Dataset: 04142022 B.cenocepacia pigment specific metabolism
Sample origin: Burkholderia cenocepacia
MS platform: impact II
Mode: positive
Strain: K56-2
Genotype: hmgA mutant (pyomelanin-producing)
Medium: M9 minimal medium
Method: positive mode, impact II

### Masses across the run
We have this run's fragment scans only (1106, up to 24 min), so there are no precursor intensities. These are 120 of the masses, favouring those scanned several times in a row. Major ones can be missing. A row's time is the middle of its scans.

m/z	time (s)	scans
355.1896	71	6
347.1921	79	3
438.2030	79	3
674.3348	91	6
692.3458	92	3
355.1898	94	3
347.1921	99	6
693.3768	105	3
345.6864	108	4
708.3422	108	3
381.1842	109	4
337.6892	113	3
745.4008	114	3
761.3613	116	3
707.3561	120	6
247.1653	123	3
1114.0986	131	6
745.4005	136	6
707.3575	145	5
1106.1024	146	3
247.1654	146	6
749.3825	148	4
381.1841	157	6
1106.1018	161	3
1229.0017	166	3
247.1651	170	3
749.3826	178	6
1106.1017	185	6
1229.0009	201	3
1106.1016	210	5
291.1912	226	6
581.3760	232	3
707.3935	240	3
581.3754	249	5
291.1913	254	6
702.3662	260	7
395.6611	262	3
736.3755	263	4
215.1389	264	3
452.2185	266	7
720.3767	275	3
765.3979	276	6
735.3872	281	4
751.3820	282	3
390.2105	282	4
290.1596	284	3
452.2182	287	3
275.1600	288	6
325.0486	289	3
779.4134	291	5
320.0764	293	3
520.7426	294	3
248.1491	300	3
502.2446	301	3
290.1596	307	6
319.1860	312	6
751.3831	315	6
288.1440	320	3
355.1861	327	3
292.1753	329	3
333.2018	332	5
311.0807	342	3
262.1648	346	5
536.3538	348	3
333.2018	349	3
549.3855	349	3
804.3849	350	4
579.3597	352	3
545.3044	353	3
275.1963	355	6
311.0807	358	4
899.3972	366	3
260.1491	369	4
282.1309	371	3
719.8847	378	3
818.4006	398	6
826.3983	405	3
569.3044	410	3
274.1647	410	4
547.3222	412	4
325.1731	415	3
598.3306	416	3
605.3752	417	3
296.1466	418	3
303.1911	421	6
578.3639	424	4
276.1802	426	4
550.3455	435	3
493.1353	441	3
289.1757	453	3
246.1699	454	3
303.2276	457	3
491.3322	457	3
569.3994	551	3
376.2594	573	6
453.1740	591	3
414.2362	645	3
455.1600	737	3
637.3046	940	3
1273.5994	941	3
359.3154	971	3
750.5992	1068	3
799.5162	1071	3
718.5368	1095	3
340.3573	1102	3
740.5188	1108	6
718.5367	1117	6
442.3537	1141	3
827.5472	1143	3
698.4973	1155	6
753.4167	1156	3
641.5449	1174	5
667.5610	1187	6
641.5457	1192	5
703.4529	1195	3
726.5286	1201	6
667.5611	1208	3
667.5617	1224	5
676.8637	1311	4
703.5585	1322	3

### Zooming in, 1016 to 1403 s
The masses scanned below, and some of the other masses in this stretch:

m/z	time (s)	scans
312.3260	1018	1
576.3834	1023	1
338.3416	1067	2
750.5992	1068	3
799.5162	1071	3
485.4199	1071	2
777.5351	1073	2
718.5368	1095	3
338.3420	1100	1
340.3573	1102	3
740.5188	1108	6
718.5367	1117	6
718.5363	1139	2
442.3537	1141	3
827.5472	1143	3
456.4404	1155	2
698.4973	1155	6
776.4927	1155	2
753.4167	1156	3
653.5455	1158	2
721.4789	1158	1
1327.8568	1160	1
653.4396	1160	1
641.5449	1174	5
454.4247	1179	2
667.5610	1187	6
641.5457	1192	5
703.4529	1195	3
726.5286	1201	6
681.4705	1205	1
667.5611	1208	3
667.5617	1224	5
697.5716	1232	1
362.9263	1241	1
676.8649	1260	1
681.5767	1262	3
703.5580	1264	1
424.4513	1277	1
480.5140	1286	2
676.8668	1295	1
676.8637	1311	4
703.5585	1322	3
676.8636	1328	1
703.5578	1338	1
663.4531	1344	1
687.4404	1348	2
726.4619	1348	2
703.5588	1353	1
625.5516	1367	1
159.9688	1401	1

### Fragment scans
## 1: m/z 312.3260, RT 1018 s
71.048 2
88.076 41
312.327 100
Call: C20H42NO+; most likely C20H41NO as [M+H]+. No structure assigned. Estimated probability 0.99.
Chance of each structure for C20H41NO [M+H]+: N-hexadecylbutanamide, CCCCCCCCCCCCCCCCNC(=O)CCC (0.21); N-hexadecyl-2-methylpropanamide, CCCCCCCCCCCCCCCCNC(=O)C(C)C (0.03); none of these (0.76)
Peak formulas, by exact mass: 71.048 = C4H7O+; 88.076 = C4H10NO+; 312.327 = C20H42NO+ precursor

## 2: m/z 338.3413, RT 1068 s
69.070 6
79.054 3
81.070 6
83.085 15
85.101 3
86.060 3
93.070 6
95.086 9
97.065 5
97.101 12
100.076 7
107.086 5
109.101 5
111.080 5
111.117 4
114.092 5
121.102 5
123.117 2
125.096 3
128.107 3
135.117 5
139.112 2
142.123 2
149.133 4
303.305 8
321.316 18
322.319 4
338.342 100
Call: C22H44NO+; most likely C22H43NO as [M+H]+. No structure assigned. Estimated probability 0.96. Class: Fatty Acyls.
Peak formulas, by exact mass: 69.070 = C5H9+; 79.054 = C6H7+; 81.070 = C6H9+; 83.085 = C6H11+; 85.101 = C6H13+; 86.060 = C4H8NO+; 93.070 = C7H9+; 95.086 = C7H11+; 97.065 = C6H9O+; 97.101 = C7H13+; 100.076 = C5H10NO+; 107.086 = C8H11+; 109.101 = C8H13+; 111.080 = C7H11O+; 111.117 = C8H15+; 114.092 = C6H12NO+; 121.102 = C9H13+; 123.117 = C9H15+; 125.096 = C8H13O+; 128.107 = C7H14NO+; 135.117 = C10H15+; 139.112 = C9H15O+; 142.123 = C8H16NO+; 149.133 = C11H17+; 303.305 = C22H39+; 321.316 = C22H41O+; 338.342 = C22H44NO+ precursor

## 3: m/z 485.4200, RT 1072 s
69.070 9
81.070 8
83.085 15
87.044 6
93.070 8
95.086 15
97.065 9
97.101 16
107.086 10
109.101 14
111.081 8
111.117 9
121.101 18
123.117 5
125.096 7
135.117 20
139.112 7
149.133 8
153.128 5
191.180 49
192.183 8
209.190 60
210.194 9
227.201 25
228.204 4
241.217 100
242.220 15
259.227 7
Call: Best ion formula, uncertain: C29H57O5+. Estimated probability 0.72.
Peak formulas, by exact mass: 69.070 = C5H9+; 81.070 = C6H9+; 83.085 = C6H11+; 87.044 = C4H7O2+; 93.070 = C7H9+; 95.086 = C7H11+; 97.065 = C6H9O+; 97.101 = C7H13+; 107.086 = C8H11+; 109.101 = C8H13+; 111.081 = C7H11O+; 111.117 = C8H15+; 121.101 = C9H13+; 123.117 = C9H15+; 125.096 = C8H13O+; 135.117 = C10H15+; 139.112 = C9H15O+; 149.133 = C11H17+; 153.128 = C10H17O+; 191.180 = C14H23+; 209.190 = C14H25O+; 227.201 = C14H27O2+; 241.217 = C15H29O2+; 259.227 = C15H31O3+

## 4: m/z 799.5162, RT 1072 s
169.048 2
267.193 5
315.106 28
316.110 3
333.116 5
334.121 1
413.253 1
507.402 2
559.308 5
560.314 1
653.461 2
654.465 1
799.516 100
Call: Best ion formula, uncertain: C41H76NaO13+. Estimated probability 0.68.

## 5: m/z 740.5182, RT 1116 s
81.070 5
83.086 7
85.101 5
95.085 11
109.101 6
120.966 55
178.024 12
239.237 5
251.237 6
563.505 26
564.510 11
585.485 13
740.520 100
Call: Ion formula C39H76NNaO8P+; adduct and structure open. Estimated probability 0.98. Class: Glycerophospholipids.
Peak formulas, by exact mass: 81.070 = C6H9+; 83.086 = C6H11+; 85.101 = C6H13+; 95.085 = C7H11+; 109.101 = C8H13+; 178.024 = C3H10NNaO4P+; 239.237 = C16H31O+; 251.237 = C17H31O+; 563.505 = C36H67O4+; 740.520 = C39H76NNaO8P+ precursor

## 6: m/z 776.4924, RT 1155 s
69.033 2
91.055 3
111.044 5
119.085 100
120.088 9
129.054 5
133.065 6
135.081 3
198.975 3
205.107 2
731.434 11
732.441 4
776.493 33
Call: Mass differences fit C2H7N to 731.434. Fragments with one fitting formula: 119.085 C9H11+. No confident formula. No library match.

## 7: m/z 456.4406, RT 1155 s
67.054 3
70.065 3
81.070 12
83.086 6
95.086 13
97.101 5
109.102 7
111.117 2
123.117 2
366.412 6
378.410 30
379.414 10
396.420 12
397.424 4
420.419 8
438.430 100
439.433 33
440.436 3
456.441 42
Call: Likely the lipid Cer 28:0;O2 (C28H57NO3, [M+H]+). Estimated probability 0.85.
Peak formulas, by exact mass: 81.070 = C6H9+; 83.086 = C6H11+; 95.086 = C7H11+; 97.101 = C7H13+; 109.102 = C8H13+; 378.410 = C26H52N+; 396.420 = C26H54NO+; 420.419 = C28H54NO+; 438.430 = C28H56NO2+; 456.441 = C28H58NO3+ precursor

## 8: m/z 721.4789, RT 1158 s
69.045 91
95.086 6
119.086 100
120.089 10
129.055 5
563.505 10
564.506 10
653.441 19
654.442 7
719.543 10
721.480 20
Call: Fragments with one fitting formula: 119.086 C9H11+, 95.086 C7H11+, 69.045 C3H5N2+. No confident formula. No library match.

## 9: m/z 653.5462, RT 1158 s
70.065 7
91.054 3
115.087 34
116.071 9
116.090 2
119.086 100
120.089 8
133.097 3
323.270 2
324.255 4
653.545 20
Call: Best ion formula, uncertain: C38H73N2O6+. Estimated probability 0.90. Class: Carboxylic acids and derivatives. A better scan would help confirm this.
Peak formulas, by exact mass: 70.065 = C4H8N+; 115.087 = C5H11N2O+; 116.071 = C5H10NO2+; 119.086 = C9H11+; 653.545 = C38H73N2O6+ precursor

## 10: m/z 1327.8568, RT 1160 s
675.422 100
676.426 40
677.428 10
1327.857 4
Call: Best ion formula, uncertain: C80H120NaO14+. This ion alone may not settle the call. Much of the strong signal is not assigned to this ion.

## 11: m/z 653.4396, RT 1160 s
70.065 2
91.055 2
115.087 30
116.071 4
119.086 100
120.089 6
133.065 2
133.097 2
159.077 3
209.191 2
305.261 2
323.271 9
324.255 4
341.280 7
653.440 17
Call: Best ion formula, uncertain: C40H61O7+. This ion alone may not settle the call. Estimated probability 0.74.
Peak formulas, by exact mass: 119.086 = C9H11+; 323.271 = C24H35+; 653.440 = C40H61O7+ precursor

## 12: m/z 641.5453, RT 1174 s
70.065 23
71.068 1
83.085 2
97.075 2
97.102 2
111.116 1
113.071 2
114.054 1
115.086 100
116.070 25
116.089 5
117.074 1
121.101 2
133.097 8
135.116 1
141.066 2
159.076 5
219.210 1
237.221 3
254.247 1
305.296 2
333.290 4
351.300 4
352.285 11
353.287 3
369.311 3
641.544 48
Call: C37H73N2O6+; most likely C37H72N2O6 as [M+H]+. No structure assigned. Estimated probability 0.84. Class: Carboxylic acids and derivatives.
Peak formulas, by exact mass: 70.065 = C4H8N+; 115.086 = C5H11N2O+; 116.070 = C5H10NO2+; 133.097 = C5H13N2O2+; 159.076 = C6H11N2O3+; 351.300 = C21H39N2O2+; 352.285 = C21H38NO3+; 641.544 = C37H73N2O6+ precursor

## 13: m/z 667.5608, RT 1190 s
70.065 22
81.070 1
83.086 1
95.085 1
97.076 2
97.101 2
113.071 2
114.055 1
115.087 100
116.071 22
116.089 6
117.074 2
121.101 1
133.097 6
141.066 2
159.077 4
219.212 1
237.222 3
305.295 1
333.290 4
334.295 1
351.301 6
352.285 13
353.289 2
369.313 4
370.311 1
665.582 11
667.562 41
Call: C39H75N2O6+; most likely C39H74N2O6 as [M+H]+. No structure assigned. Estimated probability 0.87. Class: Carboxylic acids and derivatives.
Chance of each structure for C39H74N2O6 [M+H]+: CCCCCCC=CCCCCCCCC(O)CC(=O)OC(CCCCCCCCCCCCC)CC(=O)NC(CCCN)C(=O)O (in silico) (0.11); none of these (0.89)
Peak formulas, by exact mass: 70.065 = C4H8N+; 115.087 = C5H11N2O+; 116.071 = C5H10NO2+; 133.097 = C5H13N2O2+; 352.285 = C21H38NO3+; 667.562 = C39H75N2O6+ precursor

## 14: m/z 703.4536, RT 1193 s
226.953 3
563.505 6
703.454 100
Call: Best ion formula, uncertain: C42H64NaO7+. This ion alone may not settle the call.

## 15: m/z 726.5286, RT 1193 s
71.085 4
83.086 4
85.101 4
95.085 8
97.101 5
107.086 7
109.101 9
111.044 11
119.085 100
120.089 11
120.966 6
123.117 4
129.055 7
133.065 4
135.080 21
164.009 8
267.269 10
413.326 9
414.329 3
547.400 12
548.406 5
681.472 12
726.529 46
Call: Mass differences fit C2H7N to 681.472. Fragments with one fitting formula: 119.085 C9H11+, 107.086 C8H11+, 95.085 C7H11+. Formula candidates: C44H72NO7+ 0.46. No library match.

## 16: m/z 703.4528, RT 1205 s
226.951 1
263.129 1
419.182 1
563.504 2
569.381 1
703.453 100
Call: Best ion formula, uncertain: C42H64NaO7+. This ion alone may not settle the call. Estimated probability 0.71.
Peak formulas, by exact mass: 263.129 = C15H19O4+; 419.182 = C24H28NaO5+; 703.453 = C42H64NaO7+ precursor

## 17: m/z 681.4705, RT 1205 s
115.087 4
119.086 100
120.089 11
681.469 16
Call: Best ion formula, uncertain: C42H65O7+. This ion alone may not settle the call. Estimated probability 0.64.
Peak formulas, by exact mass: 119.086 = C9H11+; 681.469 = C42H65O7+ precursor

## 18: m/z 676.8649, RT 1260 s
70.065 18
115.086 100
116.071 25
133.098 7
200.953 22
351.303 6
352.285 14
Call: Fragments with one fitting formula: 116.071 C5H10NO2+, 115.086 C5H11N2O+, 70.065 C4H8N+. No confident formula. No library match.

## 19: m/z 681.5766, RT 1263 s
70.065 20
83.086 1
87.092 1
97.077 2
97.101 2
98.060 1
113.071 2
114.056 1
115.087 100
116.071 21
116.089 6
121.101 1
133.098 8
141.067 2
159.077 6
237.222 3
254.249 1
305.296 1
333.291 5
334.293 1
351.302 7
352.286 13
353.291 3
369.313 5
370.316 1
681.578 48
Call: Tentatively CCCCCCCCCCCCCC(CC(=O)NC(CCCN)C(=O)O)OC(=O)CC(O)CCCCCCCC1CC1CCCCCC or a related isomer (C40H76N2O6, [M+H]+). Estimated probability 0.53. Class: Carboxylic acids and derivatives.
Peak formulas, by exact mass: 70.065 = C4H8N+; 115.087 = C5H11N2O+; 116.071 = C5H10NO2+; 133.098 = C5H13N2O2+; 159.077 = C6H11N2O3+; 333.291 = C21H37N2O+; 352.286 = C21H38NO3+; 681.578 = C40H77N2O6+ precursor

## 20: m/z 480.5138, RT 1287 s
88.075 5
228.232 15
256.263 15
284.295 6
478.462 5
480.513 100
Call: C32H66NO+; most likely C32H65NO as [M+H]+. No structure assigned. Estimated probability 0.81. Class: Fatty Acyls.
Chance of each structure for C32H65NO [M+H]+: N-hexadecylhexadecanamide, CCCCCCCCCCCCCCCCNC(=O)CCCCCCCCCCCCCCC (0.43); N-octadecyltetradecanamide, CCCCCCCCCCCCCCCCCCNC(=O)CCCCCCCCCCCCC (0.31); none of these (0.26)
Peak formulas, by exact mass: 88.075 = C4H10NO+; 228.232 = C14H30NO+; 256.263 = C16H34NO+; 284.295 = C18H38NO+; 480.513 = C32H66NO+ precursor

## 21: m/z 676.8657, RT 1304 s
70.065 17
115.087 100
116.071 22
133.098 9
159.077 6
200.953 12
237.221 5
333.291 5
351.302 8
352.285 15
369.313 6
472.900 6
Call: Fragments with one fitting formula: 116.071 C5H10NO2+, 115.087 C5H11N2O+, 70.065 C4H8N+. No confident formula. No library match.

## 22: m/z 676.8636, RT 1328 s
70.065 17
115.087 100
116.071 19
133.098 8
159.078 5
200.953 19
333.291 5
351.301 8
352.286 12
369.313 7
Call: Fragments with one fitting formula: 116.071 C5H10NO2+, 115.087 C5H11N2O+, 70.065 C4H8N+. No confident formula. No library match.

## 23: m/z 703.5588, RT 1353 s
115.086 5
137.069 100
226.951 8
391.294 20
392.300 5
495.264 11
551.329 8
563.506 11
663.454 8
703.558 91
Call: C40H76N2NaO6+; most likely C40H76N2O6 as [M+Na]+. No structure assigned. Estimated probability 0.83.
Chance of each structure for C40H76N2O6 [M+Na]+: CCCCCCCCCCCCCC(CC(=O)NC(CCCN)C(=O)O)OC(=O)CC(O)CCCCCCCC1CC1CCCCCC (0.45); CCCCCCCCCCCCCC(CC(=O)NC(CCCN)C(=O)O)OC(=O)C(O)CCCCCCCCC1CC1CCCCCC (0.23); none of these (0.32)
Peak formulas, by exact mass: 115.086 = C5H11N2O+; 137.069 = C5H10N2NaO+; 703.558 = C40H76N2NaO6+ precursor

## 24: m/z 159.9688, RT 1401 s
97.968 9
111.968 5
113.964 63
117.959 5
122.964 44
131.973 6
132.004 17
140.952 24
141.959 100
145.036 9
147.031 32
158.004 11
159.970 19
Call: Best ion formula, uncertain: C4H2NO4S+. The call may need more than this one scan. Estimated probability 0.51.
Peak formulas, by exact mass: 97.968 = C3NOS+; 113.964 = C3NO2S+; 117.959 = C2NO3S+; 141.959 = C4NO3S+; 159.970 = C4H2NO4S+ precursor

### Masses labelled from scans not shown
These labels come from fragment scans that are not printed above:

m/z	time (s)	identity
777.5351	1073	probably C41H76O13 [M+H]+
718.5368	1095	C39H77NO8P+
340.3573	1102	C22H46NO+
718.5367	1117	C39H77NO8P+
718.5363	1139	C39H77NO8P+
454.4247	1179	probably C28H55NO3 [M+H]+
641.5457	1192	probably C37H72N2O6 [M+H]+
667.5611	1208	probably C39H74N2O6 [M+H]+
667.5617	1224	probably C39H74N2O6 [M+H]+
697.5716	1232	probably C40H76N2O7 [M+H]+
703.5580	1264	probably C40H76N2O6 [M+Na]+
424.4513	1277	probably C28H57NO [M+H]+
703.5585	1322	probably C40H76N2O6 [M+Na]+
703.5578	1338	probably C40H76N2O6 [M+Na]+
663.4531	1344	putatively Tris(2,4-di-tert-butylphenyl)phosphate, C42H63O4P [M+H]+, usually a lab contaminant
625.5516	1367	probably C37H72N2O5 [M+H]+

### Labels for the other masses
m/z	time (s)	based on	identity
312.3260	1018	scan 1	probably C20H41NO [M+H]+
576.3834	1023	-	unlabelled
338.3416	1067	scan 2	probably C22H43NO [M+H]+
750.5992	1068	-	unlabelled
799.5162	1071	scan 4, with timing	probably [M+Na]+ of the molecule that gives 777.5351 (C41H76O13)
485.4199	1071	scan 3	tentatively C29H57O5+
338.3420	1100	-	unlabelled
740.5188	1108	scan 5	C39H76NNaO8P+
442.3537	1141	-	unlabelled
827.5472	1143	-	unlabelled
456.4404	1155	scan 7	likely Cer 28:0;O2, C28H57NO3 [M+H]+
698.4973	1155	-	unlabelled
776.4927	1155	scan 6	unlabelled
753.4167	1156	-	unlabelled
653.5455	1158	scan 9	tentatively C38H73N2O6+
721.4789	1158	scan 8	unlabelled
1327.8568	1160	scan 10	tentatively C80H120NaO14+ (the spectrum may be mixed)
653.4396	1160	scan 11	tentatively C40H61O7+
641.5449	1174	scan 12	probably C37H72N2O6 [M+H]+
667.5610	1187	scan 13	probably C39H74N2O6 [M+H]+
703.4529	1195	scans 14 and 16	tentatively C42H64NaO7+
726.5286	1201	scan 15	unlabelled
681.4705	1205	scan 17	tentatively C42H65O7+
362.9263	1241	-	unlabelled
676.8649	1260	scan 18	unlabelled
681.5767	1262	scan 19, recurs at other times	tentatively CCCCCCCCCCCCCC(CC(=O)NC(CCCN)C(=O)O)OC(=O)CC(O)CCCCCCCC1CC1CCCCCC or an isomer, C40H76N2O6 [M+H]+ (perhaps background, or a peak's tail)
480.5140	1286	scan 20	probably C32H65NO [M+H]+
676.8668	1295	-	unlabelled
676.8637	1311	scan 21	unlabelled
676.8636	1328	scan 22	unlabelled
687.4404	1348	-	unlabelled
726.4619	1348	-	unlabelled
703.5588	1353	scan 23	probably C40H76N2O6 [M+Na]+
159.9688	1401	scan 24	tentatively C4H2NO4S+

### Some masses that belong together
- At 1073 s, 2 masses probably come from one molecule, C41H76O13: 777.5351 [M+H]+ and 799.5162 [M+Na]+.